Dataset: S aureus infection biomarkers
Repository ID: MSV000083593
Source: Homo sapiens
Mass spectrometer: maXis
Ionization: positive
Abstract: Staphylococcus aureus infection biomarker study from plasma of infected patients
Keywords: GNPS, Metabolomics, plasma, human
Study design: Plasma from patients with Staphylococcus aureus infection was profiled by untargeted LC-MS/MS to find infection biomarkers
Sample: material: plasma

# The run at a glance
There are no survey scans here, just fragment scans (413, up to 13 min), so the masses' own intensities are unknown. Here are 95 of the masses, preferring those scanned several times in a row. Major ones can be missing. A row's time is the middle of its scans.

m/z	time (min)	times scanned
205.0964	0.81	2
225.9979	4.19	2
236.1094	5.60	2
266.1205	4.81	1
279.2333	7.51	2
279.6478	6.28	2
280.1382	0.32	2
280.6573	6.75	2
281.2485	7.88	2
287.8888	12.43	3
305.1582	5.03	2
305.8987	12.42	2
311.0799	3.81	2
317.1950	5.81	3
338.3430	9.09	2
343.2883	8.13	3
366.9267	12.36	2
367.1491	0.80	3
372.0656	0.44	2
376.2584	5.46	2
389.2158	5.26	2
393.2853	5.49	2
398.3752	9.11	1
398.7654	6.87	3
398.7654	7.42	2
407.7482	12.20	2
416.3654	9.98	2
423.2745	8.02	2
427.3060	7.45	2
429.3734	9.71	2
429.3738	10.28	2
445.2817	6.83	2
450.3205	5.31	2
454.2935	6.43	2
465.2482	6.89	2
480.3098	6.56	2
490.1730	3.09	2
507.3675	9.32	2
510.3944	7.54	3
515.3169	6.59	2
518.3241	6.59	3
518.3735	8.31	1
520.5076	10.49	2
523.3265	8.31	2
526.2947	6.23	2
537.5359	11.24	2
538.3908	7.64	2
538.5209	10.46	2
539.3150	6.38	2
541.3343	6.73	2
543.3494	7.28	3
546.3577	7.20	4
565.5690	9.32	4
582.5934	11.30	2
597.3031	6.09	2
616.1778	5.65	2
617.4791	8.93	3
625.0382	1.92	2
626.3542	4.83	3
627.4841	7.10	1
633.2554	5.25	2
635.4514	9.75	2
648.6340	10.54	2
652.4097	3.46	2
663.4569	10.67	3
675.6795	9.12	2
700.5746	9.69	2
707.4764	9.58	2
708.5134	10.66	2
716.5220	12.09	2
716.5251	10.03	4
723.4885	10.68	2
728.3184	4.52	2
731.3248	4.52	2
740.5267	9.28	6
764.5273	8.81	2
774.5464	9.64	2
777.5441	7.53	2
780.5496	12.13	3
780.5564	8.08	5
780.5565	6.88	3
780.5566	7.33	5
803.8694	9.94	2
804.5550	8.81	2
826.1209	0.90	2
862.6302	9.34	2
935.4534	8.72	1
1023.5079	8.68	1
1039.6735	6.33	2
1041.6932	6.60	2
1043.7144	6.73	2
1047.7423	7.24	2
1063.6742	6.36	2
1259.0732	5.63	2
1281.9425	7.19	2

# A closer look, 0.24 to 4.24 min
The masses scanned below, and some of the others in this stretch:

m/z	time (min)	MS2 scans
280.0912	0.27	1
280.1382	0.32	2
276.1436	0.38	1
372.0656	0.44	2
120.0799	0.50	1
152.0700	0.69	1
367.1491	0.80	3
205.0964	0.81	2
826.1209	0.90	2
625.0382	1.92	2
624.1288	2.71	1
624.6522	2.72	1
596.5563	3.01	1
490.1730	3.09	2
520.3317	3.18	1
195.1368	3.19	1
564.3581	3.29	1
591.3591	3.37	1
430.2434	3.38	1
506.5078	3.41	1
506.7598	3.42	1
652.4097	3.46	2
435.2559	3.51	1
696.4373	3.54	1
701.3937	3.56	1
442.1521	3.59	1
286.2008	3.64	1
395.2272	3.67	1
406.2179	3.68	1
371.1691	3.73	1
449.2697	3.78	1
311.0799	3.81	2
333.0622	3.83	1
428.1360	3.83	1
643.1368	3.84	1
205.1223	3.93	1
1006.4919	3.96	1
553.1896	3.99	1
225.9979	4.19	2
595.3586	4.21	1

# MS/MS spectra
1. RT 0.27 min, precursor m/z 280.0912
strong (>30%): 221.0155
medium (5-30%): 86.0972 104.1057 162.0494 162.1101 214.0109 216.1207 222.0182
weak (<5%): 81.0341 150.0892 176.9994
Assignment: [M+Na]+ of C8H20NO6P, probably Glycero-3-phosphocholine, C[N+](C)(C)CCOP(=O)([O-])OCC(O)CO. Class: Glycerophospholipids.
Structure candidates for C8H20NO6P [M+Na]+, most likely first:
Glycero-3-phosphocholine, C[N+](C)(C)CCOP(=O)([O-])OCC(O)CO 0.81
beta-glycerylphosphocholine, C[N+](C)(C)CCOP(=O)([O-])OC(CO)CO 0.03
other 0.16
Peaks:
81.0341 = C5H5O+
86.0972 = C5H12N+
104.1057 = C5H14NO+ choline
162.1101 = C7H16NO3+
221.0155 = C5H11NaO6P+ (C3H9N lost)

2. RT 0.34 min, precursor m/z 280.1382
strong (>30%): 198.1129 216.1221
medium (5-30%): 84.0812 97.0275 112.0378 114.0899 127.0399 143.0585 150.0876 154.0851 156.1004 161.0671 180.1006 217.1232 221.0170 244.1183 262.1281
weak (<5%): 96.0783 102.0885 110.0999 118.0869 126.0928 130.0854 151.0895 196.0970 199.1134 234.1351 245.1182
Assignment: Ion C11H22NO7+, likely [M+H]+ of C11H21NO7; structure open. Class: Carboxylic acids and derivatives.
Structure candidates for C11H21NO7 [M+H]+, most likely first:
CC(C)C(NCC(=O)C(O)C(O)C(O)CO)C(=O)O 0.22
N-(1-Deoxy-1-fructosyl)valine, CC(C)C(NCC1(O)OC(CO)C(O)C1O)C(=O)O 0.20
N-(1-deoxy-fructopyranos-1-yl)-valine betaine, CC(C)C(NCC1(O)OCC(O)C(O)C1O)C(=O)O 0.19
CC(C)C(NC(C=O)C(O)C(O)C(O)CO)C(=O)O 0.08
other 0.31
Peaks:
84.0812 = C5H10N+
97.0275 = C5H5O2+
112.0378 = C5H6NO2+
114.0899 = C6H12NO+
127.0399 = C6H7O3+
154.0851 = C8H12NO2+
156.1004 = C8H14NO2+
180.1006 = C10H14NO2+
198.1129 = C10H16NO3+
216.1221 = C10H18NO4+ (CH2O2 + H2O lost)
244.1183 = C11H18NO5+ (2 H2O lost)
262.1281 = C11H20NO6+ (H2O lost)

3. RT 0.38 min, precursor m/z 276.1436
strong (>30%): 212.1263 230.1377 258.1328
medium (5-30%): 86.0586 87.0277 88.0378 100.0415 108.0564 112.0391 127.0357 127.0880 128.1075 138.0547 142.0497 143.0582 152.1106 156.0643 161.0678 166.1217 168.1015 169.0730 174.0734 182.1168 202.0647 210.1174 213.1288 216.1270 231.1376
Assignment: Tentative composition C12H22NO6+. Another ion of the same compound would help confirm this.
Peaks:
86.0586 = C4H8NO+
88.0378 = C3H6NO2+
112.0391 = C5H6NO2+
128.1075 = C7H14NO+
138.0547 = C7H8NO2+
142.0497 = C6H8NO3+
156.0643 = C7H10NO3+
166.1217 = C10H16NO+
168.1015 = C9H14NO2+
182.1168 = C10H16NO2+ (C2H6O4 lost)
212.1263 = C11H18NO3+ (CH2O2 + H2O lost)
230.1377 = C11H20NO4+ (CH2O2 lost)
258.1328 = C12H20NO5+ (H2O lost)

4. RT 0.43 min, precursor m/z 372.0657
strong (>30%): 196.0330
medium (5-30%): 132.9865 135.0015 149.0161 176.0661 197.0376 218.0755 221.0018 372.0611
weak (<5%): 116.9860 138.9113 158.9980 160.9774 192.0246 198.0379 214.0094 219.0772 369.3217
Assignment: Tentative formulas, best first: C17H14N3O5S+, score 0.50. Losses from the precursor: C6H8O6 to 196.0330.

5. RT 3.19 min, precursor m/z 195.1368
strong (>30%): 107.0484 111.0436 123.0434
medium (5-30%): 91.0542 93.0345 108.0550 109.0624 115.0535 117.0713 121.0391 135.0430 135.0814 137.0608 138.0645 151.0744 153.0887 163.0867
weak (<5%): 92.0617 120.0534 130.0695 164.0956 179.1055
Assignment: Ion C12H19O2+, likely [M+H]+ of C12H18O2; structure open.
Structure candidates for C12H18O2 [M+H]+, most likely first:
4-Hexylresorcinol, CCCCCCc1ccc(O)cc1O 0.22
4,5-dipropylbenzene-1,2-diol, CCCc1cc(O)c(O)cc1CCC 0.05
other 0.73
Peaks:
91.0542 = C7H7+
93.0345 = C6H5O+
107.0484 = C7H7O+ (C5H12O lost)
111.0436 = C6H7O2+ (C6H12 lost)
115.0535 = C9H7+
117.0713 = C9H9+
123.0434 = C7H7O2+ (C5H12 lost)
135.0814 = C9H11O+ (C3H8O lost)
137.0608 = C8H9O2+ (C4H10 lost)
151.0744 = C9H11O2+ (C3H8 lost)
153.0887 = C9H13O2+ (C3H6 lost)

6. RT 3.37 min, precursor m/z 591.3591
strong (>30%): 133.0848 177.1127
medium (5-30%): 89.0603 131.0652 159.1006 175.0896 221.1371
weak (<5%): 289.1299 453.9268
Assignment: [M+H]+ of C26H54O14, probably HO-PEG13-OH, OCCOCCOCCOCCOCCOCCOCCOCCOCCOCCOCCOCCOCCO. Class: Organooxygen compounds.
Structure candidates for C26H54O14 [M+H]+, most likely first:
HO-PEG13-OH, OCCOCCOCCOCCOCCOCCOCCOCCOCCOCCOCCOCCOCCO 0.89
other 0.11
Peaks:
89.0603 = C4H9O2+
133.0848 = C6H13O3+
159.1006 = C8H15O3+
177.1127 = C8H17O4+
221.1371 = C10H21O5+

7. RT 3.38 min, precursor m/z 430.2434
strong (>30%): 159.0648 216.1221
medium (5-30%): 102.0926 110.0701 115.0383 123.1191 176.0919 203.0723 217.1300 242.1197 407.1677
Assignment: [M+H]+ of C21H35NO8, probably COC(=O)CCC(=O)OCCN1C(C)(C)CC(OC(=O)CCC(=O)OC)CC1(C)C. Class: Carboxylic acids and derivatives.
Structure candidates for C21H35NO8 [M+H]+, most likely first:
COC(=O)CCC(=O)OCCN1C(C)(C)CC(OC(=O)CCC(=O)OC)CC1(C)C 0.76
other 0.24
Peaks:
102.0926 = C5H12NO+
115.0383 = C5H7O3+
159.0648 = C7H11O4+
176.0919 = C7H14NO4+
216.1221 = C10H18NO4+

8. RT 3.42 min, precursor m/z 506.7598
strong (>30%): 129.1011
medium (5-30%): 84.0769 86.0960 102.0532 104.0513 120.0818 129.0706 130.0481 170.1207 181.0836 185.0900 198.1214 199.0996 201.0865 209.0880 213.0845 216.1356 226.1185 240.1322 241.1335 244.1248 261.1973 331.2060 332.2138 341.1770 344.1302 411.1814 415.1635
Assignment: By mass alone: 102.0532 C4H8NO2+, 86.0960 C5H12N+.

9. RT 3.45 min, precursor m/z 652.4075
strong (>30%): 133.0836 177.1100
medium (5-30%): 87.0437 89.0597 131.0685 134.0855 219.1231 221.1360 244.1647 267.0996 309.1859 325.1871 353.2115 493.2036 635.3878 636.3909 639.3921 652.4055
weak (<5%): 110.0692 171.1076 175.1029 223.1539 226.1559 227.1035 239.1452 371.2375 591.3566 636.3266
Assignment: [M+NH4]+ of C28H58O15, probably HO-PEG14-OH, OCCOCCOCCOCCOCCOCCOCCOCCOCCOCCOCCOCCOCCOCCO. Class: Organooxygen compounds.
Structure candidates for C28H58O15 [M+NH4]+, most likely first:
HO-PEG14-OH, OCCOCCOCCOCCOCCOCCOCCOCCOCCOCCOCCOCCOCCOCCO 0.82
other 0.18
Peaks:
87.0437 = C4H7O2+
89.0597 = C4H9O2+
131.0685 = C6H11O3+
133.0836 = C6H13O3+
177.1100 = C8H17O4+
219.1231 = C10H19O5+
221.1360 = C10H21O5+
239.1452 = C17H19O+
267.0996 = C17H15O3+
309.1859 = C21H25O2+
353.2115 = C23H29O3+
591.3566 = C26H55O14+ (C2H7NO lost)
635.3878 = C28H59O15+ (NH3 lost)
652.4055 = C28H62NO15+ (precursor)

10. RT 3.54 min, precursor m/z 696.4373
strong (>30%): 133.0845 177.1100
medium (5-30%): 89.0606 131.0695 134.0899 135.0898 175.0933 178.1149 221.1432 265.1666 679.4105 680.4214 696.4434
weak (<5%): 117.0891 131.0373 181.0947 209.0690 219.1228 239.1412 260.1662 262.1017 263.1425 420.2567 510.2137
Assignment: Tentatively HO-PEG15-OH, OCCOCCOCCOCCOCCOCCOCCOCCOCCOCCOCCOCCOCCOCCOCCO (C30H62O16, [M+NH4]+). Class: Organooxygen compounds.
Structure candidates for C30H62O16 [M+NH4]+, most likely first:
HO-PEG15-OH, OCCOCCOCCOCCOCCOCCOCCOCCOCCOCCOCCOCCOCCOCCOCCO 0.70
other 0.30
Peaks:
89.0606 = C4H9O2+
117.0891 = C6H13O2+
131.0695 = C6H11O3+
133.0845 = C6H13O3+
177.1100 = C8H17O4+
219.1228 = C10H19O5+
239.1412 = C17H19O+
679.4105 = C30H63O16+ (NH3 lost)
696.4434 = C30H66NO16+ (precursor)

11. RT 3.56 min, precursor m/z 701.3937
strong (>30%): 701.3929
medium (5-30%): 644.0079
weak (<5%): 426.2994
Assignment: Appears at about the same time as scan 10, and together they fit one molecule, C30H62O16, as [M+NH4]+ there and [M+Na]+ here. So this ion is probably C30H62NaO16+.

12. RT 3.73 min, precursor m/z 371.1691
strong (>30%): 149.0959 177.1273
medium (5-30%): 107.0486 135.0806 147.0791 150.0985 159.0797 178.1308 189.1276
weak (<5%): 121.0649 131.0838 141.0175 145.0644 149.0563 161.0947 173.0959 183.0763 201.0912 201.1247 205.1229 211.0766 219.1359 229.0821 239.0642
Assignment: Ion C18H27O8+, likely [M+H]+ of C18H26O8; structure open.
Peaks:
107.0486 = C7H7O+
135.0806 = C9H11O+
147.0791 = C10H11O+
149.0959 = C10H13O+
159.0797 = C11H11O+
161.0947 = C11H13O+
177.1273 = C12H17O+
189.1276 = C13H17O+
205.1229 = C13H17O2+

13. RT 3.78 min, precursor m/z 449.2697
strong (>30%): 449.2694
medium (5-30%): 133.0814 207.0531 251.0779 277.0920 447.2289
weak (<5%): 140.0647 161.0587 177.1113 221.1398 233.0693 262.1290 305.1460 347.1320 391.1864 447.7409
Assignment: Tentative composition C29H37O4+. This scan alone may not settle the call.

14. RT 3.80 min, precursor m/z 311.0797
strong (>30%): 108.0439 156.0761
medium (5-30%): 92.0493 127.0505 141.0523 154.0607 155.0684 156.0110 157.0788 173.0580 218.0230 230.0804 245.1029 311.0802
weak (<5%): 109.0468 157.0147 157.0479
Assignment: [M+H]+ of C12H14N4O4S, probably Sulfadimethoxine, COc1cc(NS(=O)(=O)c2ccc(N)cc2)nc(OC)n1. Class: Benzene and substituted derivatives.
Structure candidates for C12H14N4O4S [M+H]+, most likely first:
Sulfadimethoxine, COc1cc(NS(=O)(=O)c2ccc(N)cc2)nc(OC)n1 0.79
sulphamoprine, COc1cc(OC)nc(NS(=O)(=O)c2ccc(N)cc2)n1 0.09
Sulfadoxine, COc1ncnc(NS(=O)(=O)c2ccc(N)cc2)c1OC 0.05
other 0.07
Peaks:
92.0493 = C6H6N+
108.0439 = C6H6NO+
127.0505 = C5H7N2O2+
154.0607 = C6H8N3O2+
156.0110 = C6H6NO2S+
156.0761 = C6H10N3O2+
218.0230 = C6H8N3O4S+ (C6H7N lost)
245.1029 = C12H13N4O2+ (H2O2S lost)
311.0802 = C12H15N4O4S+ (precursor)

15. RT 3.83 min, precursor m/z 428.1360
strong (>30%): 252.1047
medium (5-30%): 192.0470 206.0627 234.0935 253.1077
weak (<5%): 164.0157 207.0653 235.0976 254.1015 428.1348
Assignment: Tentative composition C19H26NO8S+.
Peaks:
192.0470 = C10H10NOS+
206.0627 = C11H12NOS+
234.0935 = C13H16NOS+
252.1047 = C13H18NO2S+
428.1348 = C19H26NO8S+ (precursor)

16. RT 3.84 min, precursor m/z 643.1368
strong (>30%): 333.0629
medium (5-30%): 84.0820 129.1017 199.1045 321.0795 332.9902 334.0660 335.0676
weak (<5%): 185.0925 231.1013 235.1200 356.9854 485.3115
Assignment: Comes out with scan 14, and together they fit one molecule, C12H14N4O4S, as [M+H]+ there and [2M+Na]+ here. So this ion is probably C24H28N8NaO8S2+.
Peaks:
84.0820 = C5H10N+
129.1017 = C6H13N2O+

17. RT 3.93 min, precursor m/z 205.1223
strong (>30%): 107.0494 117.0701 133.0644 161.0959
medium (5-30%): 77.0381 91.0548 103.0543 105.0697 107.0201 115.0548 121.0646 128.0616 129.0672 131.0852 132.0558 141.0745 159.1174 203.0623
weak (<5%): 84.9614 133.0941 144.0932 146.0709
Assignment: Composition C13H17O2+; not identified further.
Peaks:
77.0381 = C6H5+
91.0548 = C7H7+
103.0543 = C8H7+
105.0697 = C8H9+
107.0494 = C7H7O+ (C6H10O lost)
115.0548 = C9H7+ (C4H10O2 lost)
117.0701 = C9H9+ (C4H8O2 lost)
121.0646 = C8H9O+ (C5H8O lost)
131.0852 = C10H11+ (C3H6O2 lost)
133.0644 = C9H9O+ (C4H8O lost)
159.1174 = C12H15+ (CH2O2 lost)
161.0959 = C11H13O+ (C2H4O lost)

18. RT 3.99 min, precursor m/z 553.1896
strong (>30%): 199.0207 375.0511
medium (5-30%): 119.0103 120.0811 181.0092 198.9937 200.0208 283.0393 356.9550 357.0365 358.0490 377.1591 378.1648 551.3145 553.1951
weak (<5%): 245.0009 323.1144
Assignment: Tentative composition C24H34NaO13+.
Peaks:
119.0103 = C5H4NaO2+
181.0092 = C6H6NaO5+
199.0207 = C6H8NaO6+
323.1144 = C16H19O7+

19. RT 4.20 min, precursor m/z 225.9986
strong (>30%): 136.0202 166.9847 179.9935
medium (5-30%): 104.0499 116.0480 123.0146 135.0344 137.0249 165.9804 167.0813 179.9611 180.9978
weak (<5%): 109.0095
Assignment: [M+H]+ of C9H7NO2S2, probably 2-(1,3-benzothiazol-2-ylsulfanyl)acetic acid, O=C(O)CSc1nc2ccccc2s1. Class: Benzothiazoles.
Structure candidates for C9H7NO2S2 [M+H]+, most likely first:
2-(1,3-benzothiazol-2-ylsulfanyl)acetic acid, O=C(O)CSc1nc2ccccc2s1 0.73
other 0.27
Peaks:
104.0499 = C7H6N+
109.0095 = C6H5S+
116.0480 = C8H6N+
136.0202 = C7H6NS+ (C2H2O2S lost)
179.9935 = C8H6NS2+ (CH2O2 lost)

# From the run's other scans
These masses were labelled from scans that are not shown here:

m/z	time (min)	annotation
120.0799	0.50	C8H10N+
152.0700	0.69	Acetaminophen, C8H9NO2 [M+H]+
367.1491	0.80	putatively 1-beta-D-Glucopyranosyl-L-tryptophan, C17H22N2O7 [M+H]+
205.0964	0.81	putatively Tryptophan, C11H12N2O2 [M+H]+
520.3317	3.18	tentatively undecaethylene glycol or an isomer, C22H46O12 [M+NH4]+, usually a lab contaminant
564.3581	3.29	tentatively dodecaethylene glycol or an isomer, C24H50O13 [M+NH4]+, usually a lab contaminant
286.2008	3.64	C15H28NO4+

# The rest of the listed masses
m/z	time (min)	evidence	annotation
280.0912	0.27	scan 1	likely Glycero-3-phosphocholine, C8H20NO6P [M+Na]+
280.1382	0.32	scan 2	probably C11H21NO7 [M+H]+
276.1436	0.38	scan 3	tentatively C12H22NO6+
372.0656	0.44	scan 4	not assigned
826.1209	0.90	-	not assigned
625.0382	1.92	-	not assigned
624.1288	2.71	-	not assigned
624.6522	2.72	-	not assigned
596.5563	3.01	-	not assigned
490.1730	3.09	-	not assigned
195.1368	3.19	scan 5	probably C12H18O2 [M+H]+
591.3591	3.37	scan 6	likely HO-PEG13-OH, C26H54O14 [M+H]+, usually a lab contaminant
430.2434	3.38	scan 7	likely COC(=O)CCC(=O)OCCN1C(C)(C)CC(OC(=O)CCC(=O)OC)CC1(C)C, C21H35NO8 [M+H]+, usually a lab contaminant
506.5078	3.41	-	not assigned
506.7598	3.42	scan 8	not assigned
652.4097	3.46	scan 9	likely HO-PEG14-OH, C28H58O15 [M+NH4]+, usually a lab contaminant
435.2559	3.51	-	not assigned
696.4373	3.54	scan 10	tentatively HO-PEG15-OH, C30H62O16 [M+NH4]+, usually a lab contaminant
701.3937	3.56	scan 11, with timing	probably [M+Na]+ of the molecule that gives 696.4373 (tentatively HO-PEG15-OH), usually a lab contaminant
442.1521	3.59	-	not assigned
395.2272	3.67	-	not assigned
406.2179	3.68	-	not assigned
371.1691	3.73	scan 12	probably C18H26O8 [M+H]+
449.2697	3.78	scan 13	tentatively C29H37O4+
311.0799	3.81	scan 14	likely Sulfadimethoxine, C12H14N4O4S [M+H]+, often an added standard
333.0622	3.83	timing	probably [M+Na]+ of the molecule that gives 311.0799 (likely Sulfadimethoxine), often an added standard
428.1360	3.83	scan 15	tentatively C19H26NO8S+
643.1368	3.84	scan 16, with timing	probably [2M+Na]+ of the molecule that gives 311.0799 (likely Sulfadimethoxine), often an added standard
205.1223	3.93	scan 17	C13H17O2+
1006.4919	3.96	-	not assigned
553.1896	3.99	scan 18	tentatively C24H34NaO13+
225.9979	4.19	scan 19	likely 2-(1,3-benzothiazol-2-ylsulfanyl)acetic acid, C9H7NO2S2 [M+H]+, usually a lab contaminant
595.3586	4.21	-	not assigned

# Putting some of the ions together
- At 3.54 min, 2 masses probably come from one molecule, tentatively HO-PEG15-OH (C30H62O16), usually a lab contaminant: 696.4373 [M+NH4]+ and 701.3937 [M+Na]+.
- At 3.81 min, 3 masses probably come from one molecule, likely Sulfadimethoxine (C12H14N4O4S), often an added standard: 311.0799 [M+H]+, 333.0622 [M+Na]+ and 643.1368 [2M+Na]+.